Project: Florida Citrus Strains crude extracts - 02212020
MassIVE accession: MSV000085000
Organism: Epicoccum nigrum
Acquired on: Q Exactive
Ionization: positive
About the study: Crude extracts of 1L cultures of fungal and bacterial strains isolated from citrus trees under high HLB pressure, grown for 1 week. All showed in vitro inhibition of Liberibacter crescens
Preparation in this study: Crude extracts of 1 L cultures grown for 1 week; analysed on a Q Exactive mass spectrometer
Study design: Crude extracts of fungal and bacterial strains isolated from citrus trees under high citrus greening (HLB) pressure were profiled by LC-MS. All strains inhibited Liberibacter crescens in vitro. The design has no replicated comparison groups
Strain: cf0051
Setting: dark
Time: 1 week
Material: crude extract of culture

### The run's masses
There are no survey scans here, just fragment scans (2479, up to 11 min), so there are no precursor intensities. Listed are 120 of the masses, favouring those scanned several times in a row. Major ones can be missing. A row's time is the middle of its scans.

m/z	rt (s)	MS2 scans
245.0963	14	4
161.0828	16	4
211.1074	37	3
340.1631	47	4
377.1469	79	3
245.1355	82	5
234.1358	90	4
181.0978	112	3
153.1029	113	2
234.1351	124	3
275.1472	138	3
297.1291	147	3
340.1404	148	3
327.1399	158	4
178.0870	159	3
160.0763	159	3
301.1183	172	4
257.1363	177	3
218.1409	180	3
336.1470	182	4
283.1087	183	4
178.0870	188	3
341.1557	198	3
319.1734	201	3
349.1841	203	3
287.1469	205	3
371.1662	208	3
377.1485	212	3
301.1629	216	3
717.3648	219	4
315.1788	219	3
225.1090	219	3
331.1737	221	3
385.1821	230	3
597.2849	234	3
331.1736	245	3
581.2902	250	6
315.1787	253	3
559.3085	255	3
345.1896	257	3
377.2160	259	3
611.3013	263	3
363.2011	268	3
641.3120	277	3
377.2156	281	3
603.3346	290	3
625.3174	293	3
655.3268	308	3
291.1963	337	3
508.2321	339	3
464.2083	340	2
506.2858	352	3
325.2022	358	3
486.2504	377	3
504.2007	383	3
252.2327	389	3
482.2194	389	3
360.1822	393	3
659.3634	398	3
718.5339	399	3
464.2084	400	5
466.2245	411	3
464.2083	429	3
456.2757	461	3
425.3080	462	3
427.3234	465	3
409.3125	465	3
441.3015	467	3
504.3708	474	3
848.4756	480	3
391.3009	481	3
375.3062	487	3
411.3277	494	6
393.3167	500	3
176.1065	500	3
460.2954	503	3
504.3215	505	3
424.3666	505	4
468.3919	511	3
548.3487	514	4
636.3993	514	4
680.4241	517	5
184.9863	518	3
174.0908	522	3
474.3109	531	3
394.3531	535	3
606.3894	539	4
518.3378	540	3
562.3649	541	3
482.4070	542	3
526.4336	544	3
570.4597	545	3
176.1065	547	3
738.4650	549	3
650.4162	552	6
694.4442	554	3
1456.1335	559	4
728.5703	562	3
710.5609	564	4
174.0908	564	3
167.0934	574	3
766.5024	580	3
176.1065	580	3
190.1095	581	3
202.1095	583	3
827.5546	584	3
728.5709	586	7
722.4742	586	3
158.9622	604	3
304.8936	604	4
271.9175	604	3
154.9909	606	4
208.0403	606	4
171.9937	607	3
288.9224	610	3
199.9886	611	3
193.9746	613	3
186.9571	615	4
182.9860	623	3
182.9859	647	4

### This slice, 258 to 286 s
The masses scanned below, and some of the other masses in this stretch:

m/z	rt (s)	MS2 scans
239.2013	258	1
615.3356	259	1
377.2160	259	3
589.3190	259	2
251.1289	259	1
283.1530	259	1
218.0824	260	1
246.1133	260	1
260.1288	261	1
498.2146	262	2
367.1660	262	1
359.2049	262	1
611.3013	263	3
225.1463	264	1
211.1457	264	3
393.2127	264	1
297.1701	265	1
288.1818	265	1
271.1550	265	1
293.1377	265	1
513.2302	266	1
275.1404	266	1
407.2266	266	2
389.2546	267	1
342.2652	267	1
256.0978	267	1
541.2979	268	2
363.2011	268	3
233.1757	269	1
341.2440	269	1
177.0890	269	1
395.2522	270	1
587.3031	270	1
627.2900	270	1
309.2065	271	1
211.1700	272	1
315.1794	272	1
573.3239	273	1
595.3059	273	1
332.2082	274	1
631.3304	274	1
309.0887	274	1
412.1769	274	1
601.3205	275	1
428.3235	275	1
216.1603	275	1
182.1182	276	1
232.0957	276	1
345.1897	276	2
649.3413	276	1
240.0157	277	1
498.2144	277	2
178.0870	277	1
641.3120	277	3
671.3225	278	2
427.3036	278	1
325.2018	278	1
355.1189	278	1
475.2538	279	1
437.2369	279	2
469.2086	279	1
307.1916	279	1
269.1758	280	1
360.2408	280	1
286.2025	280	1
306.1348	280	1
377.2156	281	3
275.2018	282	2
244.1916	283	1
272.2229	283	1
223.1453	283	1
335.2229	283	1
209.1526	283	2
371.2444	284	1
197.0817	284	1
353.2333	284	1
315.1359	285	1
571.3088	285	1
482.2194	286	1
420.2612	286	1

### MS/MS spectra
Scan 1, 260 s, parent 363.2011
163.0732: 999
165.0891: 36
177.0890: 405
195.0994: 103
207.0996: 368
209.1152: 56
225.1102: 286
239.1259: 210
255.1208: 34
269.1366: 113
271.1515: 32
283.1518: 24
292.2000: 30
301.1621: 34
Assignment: C13H27N6O6+; most likely C13H26N6O6 as [M+H]+. No structure assigned.
Ranked candidates for C13H26N6O6 [M+H]+:
COCN(CO)c1nc(N(CO)COC)nc(N(COC)COC)n1 0.47
COCN(COC)c1nc(N(CO)CO)nc(N(COC)COC)n1 0.21
COCN(CO)c1nc(N(COC)COC)nc(N(CO)C(C)O)n1 0.03
not listed 0.29
Peaks:
177.0890 = C7H9N6+
207.0996 = C7H15N2O5+ loss of C6H12N4O
209.1152 = C7H17N2O5+ loss of C6H10N4O
225.1102 = C7H17N2O6+ loss of C6H10N4
239.1259 = C8H19N2O6+ loss of C5H8N4
269.1366 = C10H17N6O3+

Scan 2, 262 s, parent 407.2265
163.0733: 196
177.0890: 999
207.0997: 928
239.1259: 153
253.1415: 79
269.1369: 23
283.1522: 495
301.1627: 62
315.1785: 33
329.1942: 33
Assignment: C15H31N6O7+; most likely C15H30N6O7 as [M+H]+. No structure assigned.
Ranked candidates for C15H30N6O7 [M+H]+:
COCOCN(COC)c1nc(N(CO)COC)nc(N(COC)COC)n1 0.49
not listed 0.51
Peaks:
163.0733 = C6H7N6+
177.0890 = C7H9N6+
239.1259 = C8H19N2O6+ loss of C7H12N4O
253.1415 = C9H21N2O6+ loss of C6H10N4O
283.1522 = C10H23N2O7+ loss of C5H8N4
301.1627 = C11H21N6O4+ loss of C4H10O3

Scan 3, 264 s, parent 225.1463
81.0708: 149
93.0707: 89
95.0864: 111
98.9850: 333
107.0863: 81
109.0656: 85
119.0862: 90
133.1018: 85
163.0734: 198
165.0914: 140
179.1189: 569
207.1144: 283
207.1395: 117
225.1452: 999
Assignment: No annotation.

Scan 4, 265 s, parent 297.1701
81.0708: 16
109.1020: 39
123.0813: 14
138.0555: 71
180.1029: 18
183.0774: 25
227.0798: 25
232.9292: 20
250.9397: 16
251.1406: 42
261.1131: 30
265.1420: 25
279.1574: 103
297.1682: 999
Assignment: Fragments with one fitting formula: 123.0813 C8H11O+, 109.1020 C8H13+, 81.0708 C6H9+.

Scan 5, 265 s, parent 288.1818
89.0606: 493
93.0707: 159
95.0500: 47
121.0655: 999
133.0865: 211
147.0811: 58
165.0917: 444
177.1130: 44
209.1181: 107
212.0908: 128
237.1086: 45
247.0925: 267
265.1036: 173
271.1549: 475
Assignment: [M+NH4]+ of C14H22O5, probably 2-[2-[2-(2-phenoxyethoxy)ethoxy]ethoxy]ethanol, OCCOCCOCCOCCOc1ccccc1. Likely class: Phenol ethers.
Ranked candidates for C14H22O5 [M+NH4]+:
2-[2-[2-(2-phenoxyethoxy)ethoxy]ethoxy]ethanol, OCCOCCOCCOCCOc1ccccc1 0.73
not listed 0.27
Peaks:
89.0606 = C4H9O2+ from *CCOCCO
93.0707 = C7H9+ loss of C7H17NO5
95.0500 = C6H7O+ from *Oc1ccccc1
121.0655 = C8H9O+ from *CCOc1ccccc1
133.0865 = C6H13O3+ from *CCOCCOCCO
147.0811 = C10H11O+
177.1130 = C8H17O4+ from *CCOCCOCCOCCO
209.1181 = C12H17O3+ from *CCOCCOCCOc1ccccc1
271.1549 = C14H23O5+ loss of NH3

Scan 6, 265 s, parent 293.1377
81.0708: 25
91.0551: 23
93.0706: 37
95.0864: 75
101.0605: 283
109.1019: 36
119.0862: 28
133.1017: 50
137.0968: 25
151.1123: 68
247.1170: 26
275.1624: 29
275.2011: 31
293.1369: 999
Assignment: Comes out with scan 5, and the two masses fit one molecule, C14H22O5, as [M+NH4]+ there and [M+Na]+ here. So this ion is probably C14H22NaO5+.
Peaks:
81.0708 = C6H9+
91.0551 = C7H7+
93.0706 = C7H9+
95.0864 = C7H11+ loss of C7H11NaO5
101.0605 = C5H9O2+ loss of C9H13NaO3
109.1019 = C8H13+ loss of C6H9NaO5
119.0862 = C9H11+ loss of C5H11NaO5
133.1017 = C10H13+ loss of C4H9NaO5
137.0968 = C9H13O+ loss of C5H9NaO4
151.1123 = C10H15O+ loss of C4H7NaO4
293.1369 = C14H22NaO5+ (precursor)

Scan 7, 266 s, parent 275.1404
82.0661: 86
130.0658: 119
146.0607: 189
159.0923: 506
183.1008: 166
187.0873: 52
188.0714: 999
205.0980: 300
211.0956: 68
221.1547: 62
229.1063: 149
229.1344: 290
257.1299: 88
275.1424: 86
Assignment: C15H19N2O3+; most likely C15H18N2O3 as [M+H]+. No structure assigned. Likely class: Carboxylic acids and derivatives.
Ranked candidates for C15H18N2O3 [M+H]+:
3-(1H-indol-3-yl)-2-(2-methylpropanamido)propanoic acid, CC(C)C(=O)NC(Cc1c[nH]c2ccccc12)C(=O)O 0.07
C4:0 N-Acyl Tryptophan, CCCC(=O)NC(Cc1c[nH]c2ccccc12)C(=O)O (in silico) 0.05
not listed 0.88
Peaks:
82.0661 = C5H8N+ loss of C10H11NO3
130.0658 = C9H8N+ loss of C6H11NO3
146.0607 = C9H8NO+ loss of C6H11NO2
159.0923 = C10H11N2+ loss of C5H8O3
187.0873 = C11H11N2O+ loss of C4H8O2
188.0714 = C11H10NO2+ loss of C4H9NO
205.0980 = C11H13N2O2+ loss of C4H6O
229.1344 = C14H17N2O+ loss of CH2O2
257.1299 = C15H17N2O2+ loss of H2O
275.1424 = C15H19N2O3+ (precursor)

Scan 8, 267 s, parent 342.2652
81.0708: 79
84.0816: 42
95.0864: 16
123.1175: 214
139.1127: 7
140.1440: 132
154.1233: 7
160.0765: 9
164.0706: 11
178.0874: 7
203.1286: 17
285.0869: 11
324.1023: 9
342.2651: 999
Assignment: Composition C19H36NO4+; not identified further.
Peaks:
81.0708 = C6H9+
84.0816 = C5H10N+
95.0864 = C7H11+
123.1175 = C9H15+
140.1440 = C9H18N+
160.0765 = C10H10NO+
164.0706 = C9H10NO2+
203.1286 = C10H19O4+ loss of C9H17N
342.2651 = C19H36NO4+ (precursor)

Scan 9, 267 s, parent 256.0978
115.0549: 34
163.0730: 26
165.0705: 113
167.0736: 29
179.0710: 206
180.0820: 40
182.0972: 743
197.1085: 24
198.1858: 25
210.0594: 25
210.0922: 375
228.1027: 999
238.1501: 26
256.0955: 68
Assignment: C15H14NO3+; most likely C15H13NO3 as [M+H]+. No structure assigned.
Ranked candidates for C15H13NO3 [M+H]+:
O=Cc1ccc2n1C(Cc1ccccc1)C(=O)OC2 0.31
not listed 0.69
Peaks:
165.0705 = C13H9+ loss of C2H5NO3
179.0710 = C10H11O3+ loss of C5H3N
182.0972 = C13H12N+ loss of C2H2O3
210.0922 = C14H12NO+ loss of CH2O2
228.1027 = C14H14NO2+ loss of CO
256.0955 = C15H14NO3+ (precursor)

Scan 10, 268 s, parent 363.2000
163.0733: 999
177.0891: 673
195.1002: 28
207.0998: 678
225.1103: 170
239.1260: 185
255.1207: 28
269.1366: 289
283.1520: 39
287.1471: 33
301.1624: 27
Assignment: C13H27N6O6+; most likely C13H26N6O6 as [M+H]+. No structure assigned. Likely class: Organonitrogen compounds.
Ranked candidates for C13H26N6O6 [M+H]+:
COCN(CO)c1nc(N(CO)COC)nc(N(COC)COC)n1 0.46
COCN(COC)c1nc(N(CO)CO)nc(N(COC)COC)n1 0.23
not listed 0.31
Peaks:
163.0733 = C6H7N6+
177.0891 = C7H9N6+
225.1103 = C7H17N2O6+ loss of C6H10N4
239.1260 = C8H19N2O6+ loss of C5H8N4
269.1366 = C10H17N6O3+

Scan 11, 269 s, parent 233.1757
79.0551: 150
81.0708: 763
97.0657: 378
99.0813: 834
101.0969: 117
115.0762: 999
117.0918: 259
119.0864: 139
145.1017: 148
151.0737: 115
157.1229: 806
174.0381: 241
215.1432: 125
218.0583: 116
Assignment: Composition C12H25O4+; not identified further.
Peaks:
79.0551 = C6H7+
81.0708 = C6H9+
97.0657 = C6H9O+
99.0813 = C6H11O+ loss of C6H14O3
101.0969 = C6H13O+ loss of C6H12O3
115.0762 = C6H11O2+ loss of C6H14O2
117.0918 = C6H13O2+ loss of C6H12O2
119.0864 = C9H11+
145.1017 = C11H13+
157.1229 = C9H17O2+ loss of C3H8O2

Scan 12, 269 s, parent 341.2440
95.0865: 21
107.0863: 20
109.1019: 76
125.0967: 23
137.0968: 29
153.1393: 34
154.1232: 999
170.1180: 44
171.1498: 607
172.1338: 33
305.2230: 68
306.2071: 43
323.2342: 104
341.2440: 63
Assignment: C18H33N2O4+; most likely C18H32N2O4 as [M+H]+. No structure assigned.
Peaks:
109.1019 = C8H13+
154.1232 = C9H16NO+ loss of C9H17NO3
170.1180 = C9H16NO2+ loss of C9H17NO2
171.1498 = C9H19N2O+ loss of C9H14O3
305.2230 = C18H29N2O2+ loss of 2 H2O
306.2071 = C18H28NO3+ loss of H2O + NH3
323.2342 = C18H31N2O3+ loss of H2O
341.2440 = C18H33N2O4+ (precursor)

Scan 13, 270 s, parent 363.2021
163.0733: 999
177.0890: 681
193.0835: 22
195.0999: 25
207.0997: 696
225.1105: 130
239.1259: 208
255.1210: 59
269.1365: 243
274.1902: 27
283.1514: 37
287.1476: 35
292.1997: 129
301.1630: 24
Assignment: C13H27N6O6+; most likely C13H26N6O6 as [M+H]+. No structure assigned. Likely class: Organonitrogen compounds.
Ranked candidates for C13H26N6O6 [M+H]+:
COCN(CO)c1nc(N(CO)COC)nc(N(COC)COC)n1 0.46
COCN(COC)c1nc(N(CO)CO)nc(N(COC)COC)n1 0.23
not listed 0.31
Peaks:
163.0733 = C6H7N6+
177.0890 = C7H9N6+
207.0997 = C7H15N2O5+ loss of C6H12N4O
239.1259 = C8H19N2O6+ loss of C5H8N4
269.1365 = C10H17N6O3+
292.1997 = C11H26N5O4+ loss of C2HNO2

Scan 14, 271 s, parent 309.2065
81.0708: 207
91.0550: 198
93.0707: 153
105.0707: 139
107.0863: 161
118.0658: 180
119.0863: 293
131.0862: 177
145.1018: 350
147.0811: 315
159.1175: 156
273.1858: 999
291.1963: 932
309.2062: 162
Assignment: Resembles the [M+H-H2O]+ spectrum of FA 18:2;O3 (m/z 311.2217); the precursor differs by -H2. Ion formula C18H29O4+. Treat the relationship as a lead only.
Peaks:
81.0708 = C6H9+
91.0550 = C7H7+
93.0707 = C7H9+
105.0707 = C8H9+
107.0863 = C8H11+
119.0863 = C9H11+ loss of C9H18O4
131.0862 = C10H11+ loss of C8H18O4
145.1018 = C11H13+ loss of C7H16O4
147.0811 = C10H11O+ loss of C8H18O3
159.1175 = C12H15+ loss of C6H14O4
273.1858 = C18H25O2+ loss of 2 H2O
291.1963 = C18H27O3+ loss of H2O
309.2062 = C18H29O4+ (precursor)

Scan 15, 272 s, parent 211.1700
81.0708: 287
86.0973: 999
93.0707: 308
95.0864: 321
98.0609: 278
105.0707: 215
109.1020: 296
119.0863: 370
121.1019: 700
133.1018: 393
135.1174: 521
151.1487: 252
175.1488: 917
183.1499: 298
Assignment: Mass differences fit 2 H2O to 175.1488, C2H4O2 to 151.1487. Fragments with one fitting formula: 151.1487 C11H19+, 135.1174 C10H15+, 121.1019 C9H13+, 109.1020 C8H13+, 95.0864 C7H11+, 93.0707 C7H9+, 81.0708 C6H9+.

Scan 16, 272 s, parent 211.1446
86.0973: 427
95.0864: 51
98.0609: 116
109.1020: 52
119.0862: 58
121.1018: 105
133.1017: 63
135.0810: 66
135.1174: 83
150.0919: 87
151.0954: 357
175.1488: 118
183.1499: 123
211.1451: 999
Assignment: Ion formula probably C11H19N2O2+. Likely class: Carboxylic acids and derivatives.
Peaks:
86.0973 = C5H12N+ loss of C6H7NO2
95.0864 = C7H11+ loss of C4H8N2O2
98.0609 = C5H8NO+ loss of C6H11NO
109.1020 = C8H13+ loss of C3H6N2O2
119.0862 = C9H11+ loss of C2H8N2O2
121.1018 = C9H13+ loss of C2H6N2O2
133.1017 = C10H13+ loss of CH6N2O2
135.0810 = C9H11O+ loss of C2H8N2O
135.1174 = C10H15+ loss of CH4N2O2
150.0919 = C9H12NO+ loss of C2H7NO
183.1499 = C10H19N2O+ loss of CO
211.1451 = C11H19N2O2+ (precursor)

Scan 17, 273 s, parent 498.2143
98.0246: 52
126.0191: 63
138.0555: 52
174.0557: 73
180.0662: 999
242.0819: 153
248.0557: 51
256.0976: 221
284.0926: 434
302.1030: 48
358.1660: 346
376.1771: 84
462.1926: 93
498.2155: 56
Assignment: Composition C27H32NO8+; not identified further.
Peaks:
98.0246 = C4H4NO2+
126.0191 = C5H4NO3+
138.0555 = C7H8NO2+
174.0557 = C10H8NO2+
180.0662 = C9H10NO3+
242.0819 = C14H12NO3+
256.0976 = C15H14NO3+
284.0926 = C16H14NO4+
302.1030 = C16H16NO5+ loss of C11H16O3
358.1660 = C20H24NO5+ loss of C7H8O3
376.1771 = C20H26NO6+ loss of C7H6O2
462.1926 = C27H28NO6+ loss of 2 H2O
498.2155 = C27H32NO8+ (precursor)

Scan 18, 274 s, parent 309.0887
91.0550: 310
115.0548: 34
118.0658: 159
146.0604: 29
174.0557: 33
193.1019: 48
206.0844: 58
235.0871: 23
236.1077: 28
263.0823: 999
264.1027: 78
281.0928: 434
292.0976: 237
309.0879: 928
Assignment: [M+H]+ of C17H12N2O4, probably Flazin, O=C(O)c1cc2c([nH]c3ccccc32)c(-c2ccc(CO)o2)n1.
Ranked candidates for C17H12N2O4 [M+H]+:
Flazin, O=C(O)c1cc2c([nH]c3ccccc32)c(-c2ccc(CO)o2)n1 0.73
not listed 0.27
Peaks:
91.0550 = C7H7+
118.0658 = C8H8N+ loss of C9H5NO4
193.1019 = C15H13+ loss of C2N2O4
263.0823 = C16H11N2O2+ loss of CH2O2
281.0928 = C16H13N2O3+ loss of CO
309.0879 = C17H13N2O4+ (precursor)

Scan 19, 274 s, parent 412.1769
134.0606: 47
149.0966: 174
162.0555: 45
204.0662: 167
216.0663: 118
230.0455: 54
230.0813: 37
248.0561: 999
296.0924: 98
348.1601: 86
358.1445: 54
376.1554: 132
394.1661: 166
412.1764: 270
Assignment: Composition C23H26NO6+; not identified further.
Peaks:
134.0606 = C8H8NO+
149.0966 = C10H13O+
162.0555 = C9H8NO2+
204.0662 = C11H10NO3+
216.0663 = C12H10NO3+ loss of C11H16O3
230.0455 = C12H8NO4+ loss of C11H18O2
248.0561 = C12H10NO5+ loss of C11H16O
296.0924 = C17H14NO4+ loss of C6H12O2
348.1601 = C22H22NO3+ loss of CH2O2 + H2O
358.1445 = C23H20NO3+ loss of 3 H2O
376.1554 = C23H22NO4+ loss of 2 H2O
394.1661 = C23H24NO5+ loss of H2O
412.1764 = C23H26NO6+ (precursor)

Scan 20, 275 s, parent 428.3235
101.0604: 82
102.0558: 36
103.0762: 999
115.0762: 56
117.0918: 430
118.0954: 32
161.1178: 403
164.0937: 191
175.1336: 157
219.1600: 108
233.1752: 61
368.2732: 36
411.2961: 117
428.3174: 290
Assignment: C20H46NO8+; most likely C20H42O8 as [M+NH4]+. No structure assigned. Likely class: Glycerolipids.
Peaks:
101.0604 = C5H9O2+
103.0762 = C5H11O2+
115.0762 = C6H11O2+
117.0918 = C6H13O2+
161.1178 = C8H17O3+
175.1336 = C9H19O3+
219.1600 = C11H23O4+
233.1752 = C12H25O4+
411.2961 = C20H43O8+ loss of NH3

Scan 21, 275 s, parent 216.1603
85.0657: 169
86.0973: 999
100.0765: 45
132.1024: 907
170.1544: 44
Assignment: C11H22NO3+; most likely C11H21NO3 as [M+H]+. No structure assigned. Likely class: Carboxylic acids and derivatives.
Ranked candidates for C11H21NO3 [M+H]+:
4-methyl-2-(3-methylbutanoylamino)pentanoic acid, CC(C)CC(=O)NC(CC(C)C)C(=O)O (in silico) 0.05
4-methyl-2-(2-methylbutanoylamino)pentanoic acid, CCC(C)C(=O)NC(CC(C)C)C(=O)O 0.05
not listed 0.90
Peaks:
85.0657 = C5H9O+ loss of C6H13NO2
86.0973 = C5H12N+ loss of C6H10O3
100.0765 = C5H10NO+ loss of C6H12O2
132.1024 = C6H14NO2+ loss of C5H8O
170.1544 = C10H20NO+ loss of CH2O2

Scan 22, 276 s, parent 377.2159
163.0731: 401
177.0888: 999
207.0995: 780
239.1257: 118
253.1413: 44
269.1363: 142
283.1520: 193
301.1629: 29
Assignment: [M+H]+ of C14H28N6O6; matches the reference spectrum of COCN(CO)c1nc(N(COC)COC)nc(N(COC)COC)n1.
Peaks:
239.1257 = C8H19N2O6+ loss of C6H10N4
253.1413 = C9H21N2O6+ loss of C5H8N4
283.1520 = C11H19N6O3+
301.1629 = C11H21N6O4+ loss of C3H8O2

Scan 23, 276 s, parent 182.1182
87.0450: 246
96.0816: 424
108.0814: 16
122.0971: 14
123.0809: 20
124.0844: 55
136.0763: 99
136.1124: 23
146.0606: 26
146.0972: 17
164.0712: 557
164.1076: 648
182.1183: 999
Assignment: Tentatively 4-(2,5-dimethylpyrrol-1-yl)butanoic acid, Cc1ccc(C)n1CCCC(=O)O (C10H15NO2, [M+H]+).
Ranked candidates for C10H15NO2 [M+H]+:
4-(2,5-dimethylpyrrol-1-yl)butanoic acid, Cc1ccc(C)n1CCCC(=O)O 0.67
not listed 0.33
Peaks:
87.0450 = C4H7O2+ loss of C6H9N
96.0816 = C6H10N+ loss of C4H6O2
136.0763 = C8H10NO+ loss of C2H6O
164.1076 = C10H14NO+ loss of H2O
182.1183 = C10H16NO2+ (precursor)

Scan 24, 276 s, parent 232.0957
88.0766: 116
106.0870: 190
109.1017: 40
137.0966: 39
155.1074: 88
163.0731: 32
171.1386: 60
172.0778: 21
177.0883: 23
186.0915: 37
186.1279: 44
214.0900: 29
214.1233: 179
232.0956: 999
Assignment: Ion formula probably C11H15NNaO3+.
Ranked candidates for C11H15NO3 [M+Na]+:
Propoxur, CNC(=O)Oc1ccccc1OC(C)C 0.25
p-Lactophenetide, CCOc1ccc(NC(=O)C(C)O)cc1 0.06
not listed 0.69
Peaks:
88.0766 = C4H10NO+ loss of C7H5NaO2
106.0870 = C4H12NO2+ loss of C7H3NaO
109.1017 = C8H13+ loss of C3H2NNaO3
137.0966 = C9H13O+ loss of C2H2NNaO2
155.1074 = C9H15O2+ loss of C2NNaO
163.0731 = C8H12NaO2+ loss of C3H3NO
232.0956 = C11H15NNaO3+ (precursor)

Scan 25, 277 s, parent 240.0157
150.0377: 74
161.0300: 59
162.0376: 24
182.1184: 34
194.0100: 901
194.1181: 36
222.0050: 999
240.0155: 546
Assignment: Tentatively 2-(1,3-benzothiazol-2-ylsulfanyl)propanoic acid, CC(Sc1nc2ccccc2s1)C(=O)O (C10H9NO2S2, [M+H]+). Likely class: Benzothiazoles.
Ranked candidates for C10H9NO2S2 [M+H]+:
2-(1,3-benzothiazol-2-ylsulfanyl)propanoic acid, CC(Sc1nc2ccccc2s1)C(=O)O 0.53
not listed 0.47
Peaks:
150.0377 = C8H8NS+ loss of C2H2O2S
194.0100 = C9H8NS2+ loss of CH2O2
222.0050 = C10H8NOS2+ loss of H2O
240.0155 = C10H10NO2S2+ (precursor)

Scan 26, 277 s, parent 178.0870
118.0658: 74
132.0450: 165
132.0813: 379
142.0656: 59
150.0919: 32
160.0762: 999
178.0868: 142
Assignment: Composition C10H12NO2+; not identified further.
Peaks:
118.0658 = C8H8N+ loss of C2H4O2
132.0450 = C8H6NO+ loss of C2H6O
132.0813 = C9H10N+ loss of CH2O2
142.0656 = C10H8N+ loss of 2 H2O
160.0762 = C10H10NO+ loss of H2O
178.0868 = C10H12NO2+ (precursor)

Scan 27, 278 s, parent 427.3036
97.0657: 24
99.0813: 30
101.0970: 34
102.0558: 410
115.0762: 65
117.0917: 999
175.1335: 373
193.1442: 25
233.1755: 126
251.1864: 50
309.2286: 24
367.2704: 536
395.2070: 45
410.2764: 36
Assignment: Ranked ion formulas (unconfirmed): C19H43N2O8+ 0.10. Fragments with one fitting formula: 117.0917 C6H13O2+, 115.0762 C6H11O2+, 102.0558 C4H8NO2+.

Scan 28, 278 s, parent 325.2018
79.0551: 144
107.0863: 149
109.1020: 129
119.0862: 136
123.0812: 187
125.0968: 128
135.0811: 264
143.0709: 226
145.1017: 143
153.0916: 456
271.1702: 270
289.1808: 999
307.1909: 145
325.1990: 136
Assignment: Composition C18H29O5+; not identified further.
Peaks:
79.0551 = C6H7+
107.0863 = C8H11+
109.1020 = C8H13+
119.0862 = C9H11+
123.0812 = C8H11O+
125.0968 = C8H13O+
135.0811 = C9H11O+ loss of C9H18O4
143.0709 = C7H11O3+ loss of C11H18O2
145.1017 = C11H13+ loss of C7H16O5
153.0916 = C9H13O2+ loss of C9H16O3
271.1702 = C18H23O2+ loss of 3 H2O
289.1808 = C18H25O3+ loss of 2 H2O
307.1909 = C18H27O4+ loss of H2O
325.1990 = C18H29O5+ (precursor)

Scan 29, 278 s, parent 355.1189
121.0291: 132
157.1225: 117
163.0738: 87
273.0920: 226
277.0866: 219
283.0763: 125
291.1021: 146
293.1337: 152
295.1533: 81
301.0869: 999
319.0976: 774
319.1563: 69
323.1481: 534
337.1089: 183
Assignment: C20H19O6+; most likely C20H18O6 as [M+H]+. No structure assigned.
Peaks:
121.0291 = C7H5O2+
273.0920 = C19H13O2+
277.0866 = C18H13O3+ loss of C2H6O3
283.0763 = C20H11O2+
291.1021 = C19H15O3+ loss of CH2O2 + H2O
301.0869 = C20H13O3+ loss of 3 H2O
319.0976 = C20H15O4+ loss of 2 H2O
337.1089 = C20H17O5+ loss of H2O

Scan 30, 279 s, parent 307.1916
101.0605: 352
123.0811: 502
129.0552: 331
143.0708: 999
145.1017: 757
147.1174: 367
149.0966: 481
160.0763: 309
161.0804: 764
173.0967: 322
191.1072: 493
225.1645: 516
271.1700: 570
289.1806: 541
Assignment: Composition C18H27O4+; not identified further.
Peaks:
101.0605 = C5H9O2+
123.0811 = C8H11O+ loss of C10H16O3
129.0552 = C6H9O3+ loss of C12H18O
143.0708 = C7H11O3+ loss of C11H16O
145.1017 = C11H13+ loss of C7H14O4
147.1174 = C11H15+ loss of C7H12O4
149.0966 = C10H13O+ loss of C8H14O3
173.0967 = C12H13O+ loss of C6H14O3
191.1072 = C12H15O2+ loss of C6H12O2
225.1645 = C17H21+
271.1700 = C18H23O2+ loss of 2 H2O
289.1806 = C18H25O3+ loss of H2O

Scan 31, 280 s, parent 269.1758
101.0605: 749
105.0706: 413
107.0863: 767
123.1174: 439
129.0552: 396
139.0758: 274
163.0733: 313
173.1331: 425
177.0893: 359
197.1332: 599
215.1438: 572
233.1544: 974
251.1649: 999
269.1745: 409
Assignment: Composition C15H25O4+; not identified further.
Peaks:
101.0605 = C5H9O2+ loss of C10H16O2
105.0706 = C8H9+ loss of C7H16O4
107.0863 = C8H11+ loss of C7H14O4
123.1174 = C9H15+ loss of C6H10O4
129.0552 = C6H9O3+ loss of C9H16O
139.0758 = C8H11O2+ loss of C7H14O2
173.1331 = C13H17+
197.1332 = C15H17+
215.1438 = C15H19O+ loss of 3 H2O
233.1544 = C15H21O2+ loss of 2 H2O
251.1649 = C15H23O3+ loss of H2O
269.1745 = C15H25O4+ (precursor)

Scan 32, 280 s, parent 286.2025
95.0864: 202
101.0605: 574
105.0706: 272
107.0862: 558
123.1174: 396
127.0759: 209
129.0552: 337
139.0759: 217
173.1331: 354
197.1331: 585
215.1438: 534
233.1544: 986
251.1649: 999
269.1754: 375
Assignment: Composition C15H28NO4+; not identified further.
Peaks:
95.0864 = C7H11+ loss of C8H17NO4
101.0605 = C5H9O2+ loss of C10H19NO2
105.0706 = C8H9+
107.0862 = C8H11+ loss of C7H17NO4
123.1174 = C9H15+ loss of C6H13NO4
127.0759 = C7H11O2+ loss of C8H17NO2
129.0552 = C6H9O3+ loss of C9H19NO
139.0759 = C8H11O2+ loss of C7H17NO2
173.1331 = C13H17+
197.1331 = C15H17+
215.1438 = C15H19O+
233.1544 = C15H21O2+ loss of 2 H2O + NH3
251.1649 = C15H23O3+ loss of H2O + NH3
269.1754 = C15H25O4+ loss of NH3

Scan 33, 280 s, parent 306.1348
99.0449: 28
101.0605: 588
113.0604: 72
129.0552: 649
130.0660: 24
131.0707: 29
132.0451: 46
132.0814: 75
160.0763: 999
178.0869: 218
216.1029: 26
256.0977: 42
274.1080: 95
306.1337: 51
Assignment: C16H20NO5+; most likely C16H19NO5 as [M+H]+. No structure assigned.
Peaks:
101.0605 = C5H9O2+
113.0604 = C6H9O2+ loss of C10H11NO3
129.0552 = C6H9O3+ loss of C10H11NO2
132.0451 = C8H6NO+ loss of C8H14O4
132.0814 = C9H10N+ loss of C7H10O5
160.0763 = C10H10NO+ loss of C6H10O4
178.0869 = C10H12NO2+ loss of C6H8O3
256.0977 = C15H14NO3+
274.1080 = C15H16NO4+ loss of CH4O
306.1337 = C16H20NO5+ (precursor)

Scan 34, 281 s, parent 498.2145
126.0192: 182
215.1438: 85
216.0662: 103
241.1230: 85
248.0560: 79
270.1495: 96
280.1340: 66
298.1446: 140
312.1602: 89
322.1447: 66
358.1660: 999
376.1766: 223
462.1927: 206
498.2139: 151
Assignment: Composition C27H32NO8+; not identified further.
Peaks:
126.0192 = C5H4NO3+
215.1438 = C15H19O+
216.0662 = C12H10NO3+
241.1230 = C16H17O2+
248.0560 = C12H10NO5+
270.1495 = C17H20NO2+
280.1340 = C18H18NO2+
298.1446 = C18H20NO3+
312.1602 = C19H22NO3+ loss of C8H10O5
322.1447 = C20H20NO3+ loss of C7H12O5
358.1660 = C20H24NO5+ loss of C7H8O3
376.1766 = C20H26NO6+ loss of C7H6O2
462.1927 = C27H28NO6+ loss of 2 H2O
498.2139 = C27H32NO8+ (precursor)

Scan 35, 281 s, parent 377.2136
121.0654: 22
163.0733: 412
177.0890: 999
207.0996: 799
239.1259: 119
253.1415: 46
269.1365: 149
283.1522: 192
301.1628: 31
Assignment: Best structure, with high confidence: COCN(CO)c1nc(N(COC)COC)nc(N(COC)COC)n1 (C14H28N6O6, [M+H]+). Likely class: Organonitrogen compounds.
Ranked candidates for C14H28N6O6 [M+H]+:
COCN(CO)c1nc(N(COC)COC)nc(N(COC)COC)n1 0.95
not listed 0.05
Peaks:
163.0733 = C6H7N6+
239.1259 = C8H19N2O6+ loss of C6H10N4
253.1415 = C9H21N2O6+ loss of C5H8N4
283.1522 = C11H19N6O3+

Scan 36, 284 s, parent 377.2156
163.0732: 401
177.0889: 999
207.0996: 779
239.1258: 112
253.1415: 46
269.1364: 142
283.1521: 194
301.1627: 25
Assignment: [M+H]+ of C14H28N6O6; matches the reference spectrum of COCN(CO)c1nc(N(COC)COC)nc(N(COC)COC)n1. A positional isomer or stereoisomer could give the same spectrum.
Peaks:
239.1258 = C8H19N2O6+ loss of C6H10N4
253.1415 = C9H21N2O6+ loss of C5H8N4
283.1521 = C11H19N6O3+
301.1627 = C11H21N6O4+ loss of C3H8O2

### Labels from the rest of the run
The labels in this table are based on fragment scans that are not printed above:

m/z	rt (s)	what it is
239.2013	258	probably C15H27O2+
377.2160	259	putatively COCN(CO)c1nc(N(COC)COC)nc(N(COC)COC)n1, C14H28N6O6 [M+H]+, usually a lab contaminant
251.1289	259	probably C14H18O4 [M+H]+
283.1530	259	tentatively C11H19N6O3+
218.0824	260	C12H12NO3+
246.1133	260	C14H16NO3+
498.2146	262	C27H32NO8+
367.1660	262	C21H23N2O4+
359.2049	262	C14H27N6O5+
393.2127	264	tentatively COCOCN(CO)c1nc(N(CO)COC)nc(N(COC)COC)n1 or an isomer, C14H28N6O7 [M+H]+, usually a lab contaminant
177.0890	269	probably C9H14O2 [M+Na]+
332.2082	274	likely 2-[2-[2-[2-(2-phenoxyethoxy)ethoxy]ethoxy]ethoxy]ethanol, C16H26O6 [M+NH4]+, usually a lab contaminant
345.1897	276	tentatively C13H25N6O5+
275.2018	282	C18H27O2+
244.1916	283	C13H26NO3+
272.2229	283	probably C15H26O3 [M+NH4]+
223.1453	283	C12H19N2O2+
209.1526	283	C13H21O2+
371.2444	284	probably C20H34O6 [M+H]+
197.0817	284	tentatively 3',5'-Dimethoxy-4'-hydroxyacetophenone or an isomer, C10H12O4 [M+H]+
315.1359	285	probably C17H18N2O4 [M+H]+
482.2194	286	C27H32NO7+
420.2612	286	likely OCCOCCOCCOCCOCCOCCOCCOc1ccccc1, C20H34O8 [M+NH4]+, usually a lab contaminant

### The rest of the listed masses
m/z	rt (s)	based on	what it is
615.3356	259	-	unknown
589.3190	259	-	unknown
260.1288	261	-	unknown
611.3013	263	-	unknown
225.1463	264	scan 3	unknown
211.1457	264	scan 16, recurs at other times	tentatively C11H19N2O2+ (perhaps background, or a peak's tail)
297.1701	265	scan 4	unknown
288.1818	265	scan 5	likely 2-[2-[2-(2-phenoxyethoxy)ethoxy]ethoxy]ethanol, C14H22O5 [M+NH4]+, usually a lab contaminant
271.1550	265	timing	probably [M+H]+ of the molecule that gives 288.1818 (C14H22O5), usually a lab contaminant
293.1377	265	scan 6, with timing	probably [M+Na]+ of the molecule that gives 288.1818 (C14H22O5), usually a lab contaminant
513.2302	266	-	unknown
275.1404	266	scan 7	probably C15H18N2O3 [M+H]+
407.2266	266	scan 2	probably C15H30N6O7 [M+H]+
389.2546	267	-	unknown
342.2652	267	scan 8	C19H36NO4+
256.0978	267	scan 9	probably C15H13NO3 [M+H]+
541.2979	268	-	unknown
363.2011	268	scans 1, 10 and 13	probably C13H26N6O6 [M+H]+
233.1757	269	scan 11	C12H25O4+
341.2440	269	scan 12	probably C18H32N2O4 [M+H]+
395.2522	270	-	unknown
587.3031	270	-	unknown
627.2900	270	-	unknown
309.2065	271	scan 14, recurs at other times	C18H29O4+ (perhaps background, or a peak's tail)
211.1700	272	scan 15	unknown
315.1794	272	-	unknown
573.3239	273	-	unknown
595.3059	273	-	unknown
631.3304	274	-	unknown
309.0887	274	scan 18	likely Flazin, C17H12N2O4 [M+H]+
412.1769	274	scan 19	C23H26NO6+
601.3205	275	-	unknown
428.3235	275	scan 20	probably C20H42O8 [M+NH4]+
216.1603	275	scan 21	probably C11H21NO3 [M+H]+
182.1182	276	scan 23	tentatively 4-(2,5-dimethylpyrrol-1-yl)butanoic acid, C10H15NO2 [M+H]+
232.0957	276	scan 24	tentatively C11H15NNaO3+
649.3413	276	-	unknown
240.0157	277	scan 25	tentatively 2-(1,3-benzothiazol-2-ylsulfanyl)propanoic acid, C10H9NO2S2 [M+H]+
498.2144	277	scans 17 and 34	C27H32NO8+
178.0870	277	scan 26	C10H12NO2+
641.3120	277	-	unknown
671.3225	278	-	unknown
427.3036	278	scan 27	unknown
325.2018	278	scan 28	C18H29O5+
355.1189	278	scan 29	probably C20H18O6 [M+H]+
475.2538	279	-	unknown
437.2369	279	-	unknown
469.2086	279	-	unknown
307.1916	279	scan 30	C18H27O4+
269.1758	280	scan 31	C15H25O4+
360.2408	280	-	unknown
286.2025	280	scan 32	C15H28NO4+
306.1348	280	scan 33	probably C16H19NO5 [M+H]+
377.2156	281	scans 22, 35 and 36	putatively COCN(CO)c1nc(N(COC)COC)nc(N(COC)COC)n1, C14H28N6O6 [M+H]+, usually a lab contaminant
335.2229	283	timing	probably [M+H-2H2O]+ of the molecule that gives 371.2444 (C20H34O6)
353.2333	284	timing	probably [M+H-H2O]+ of the molecule that gives 371.2444 (C20H34O6)
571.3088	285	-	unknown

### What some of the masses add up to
- At 265 s, 3 masses probably come from one molecule, likely 2-[2-[2-(2-phenoxyethoxy)ethoxy]ethoxy]ethanol (C14H22O5), usually a lab contaminant: 288.1818 [M+NH4]+, 271.1550 [M+H]+ and 293.1377 [M+Na]+.
- At 284 s, 3 masses probably come from one molecule, C20H34O6: 371.2444 [M+H]+, 353.2333 [M+H-H2O]+ and 335.2229 [M+H-2H2O]+.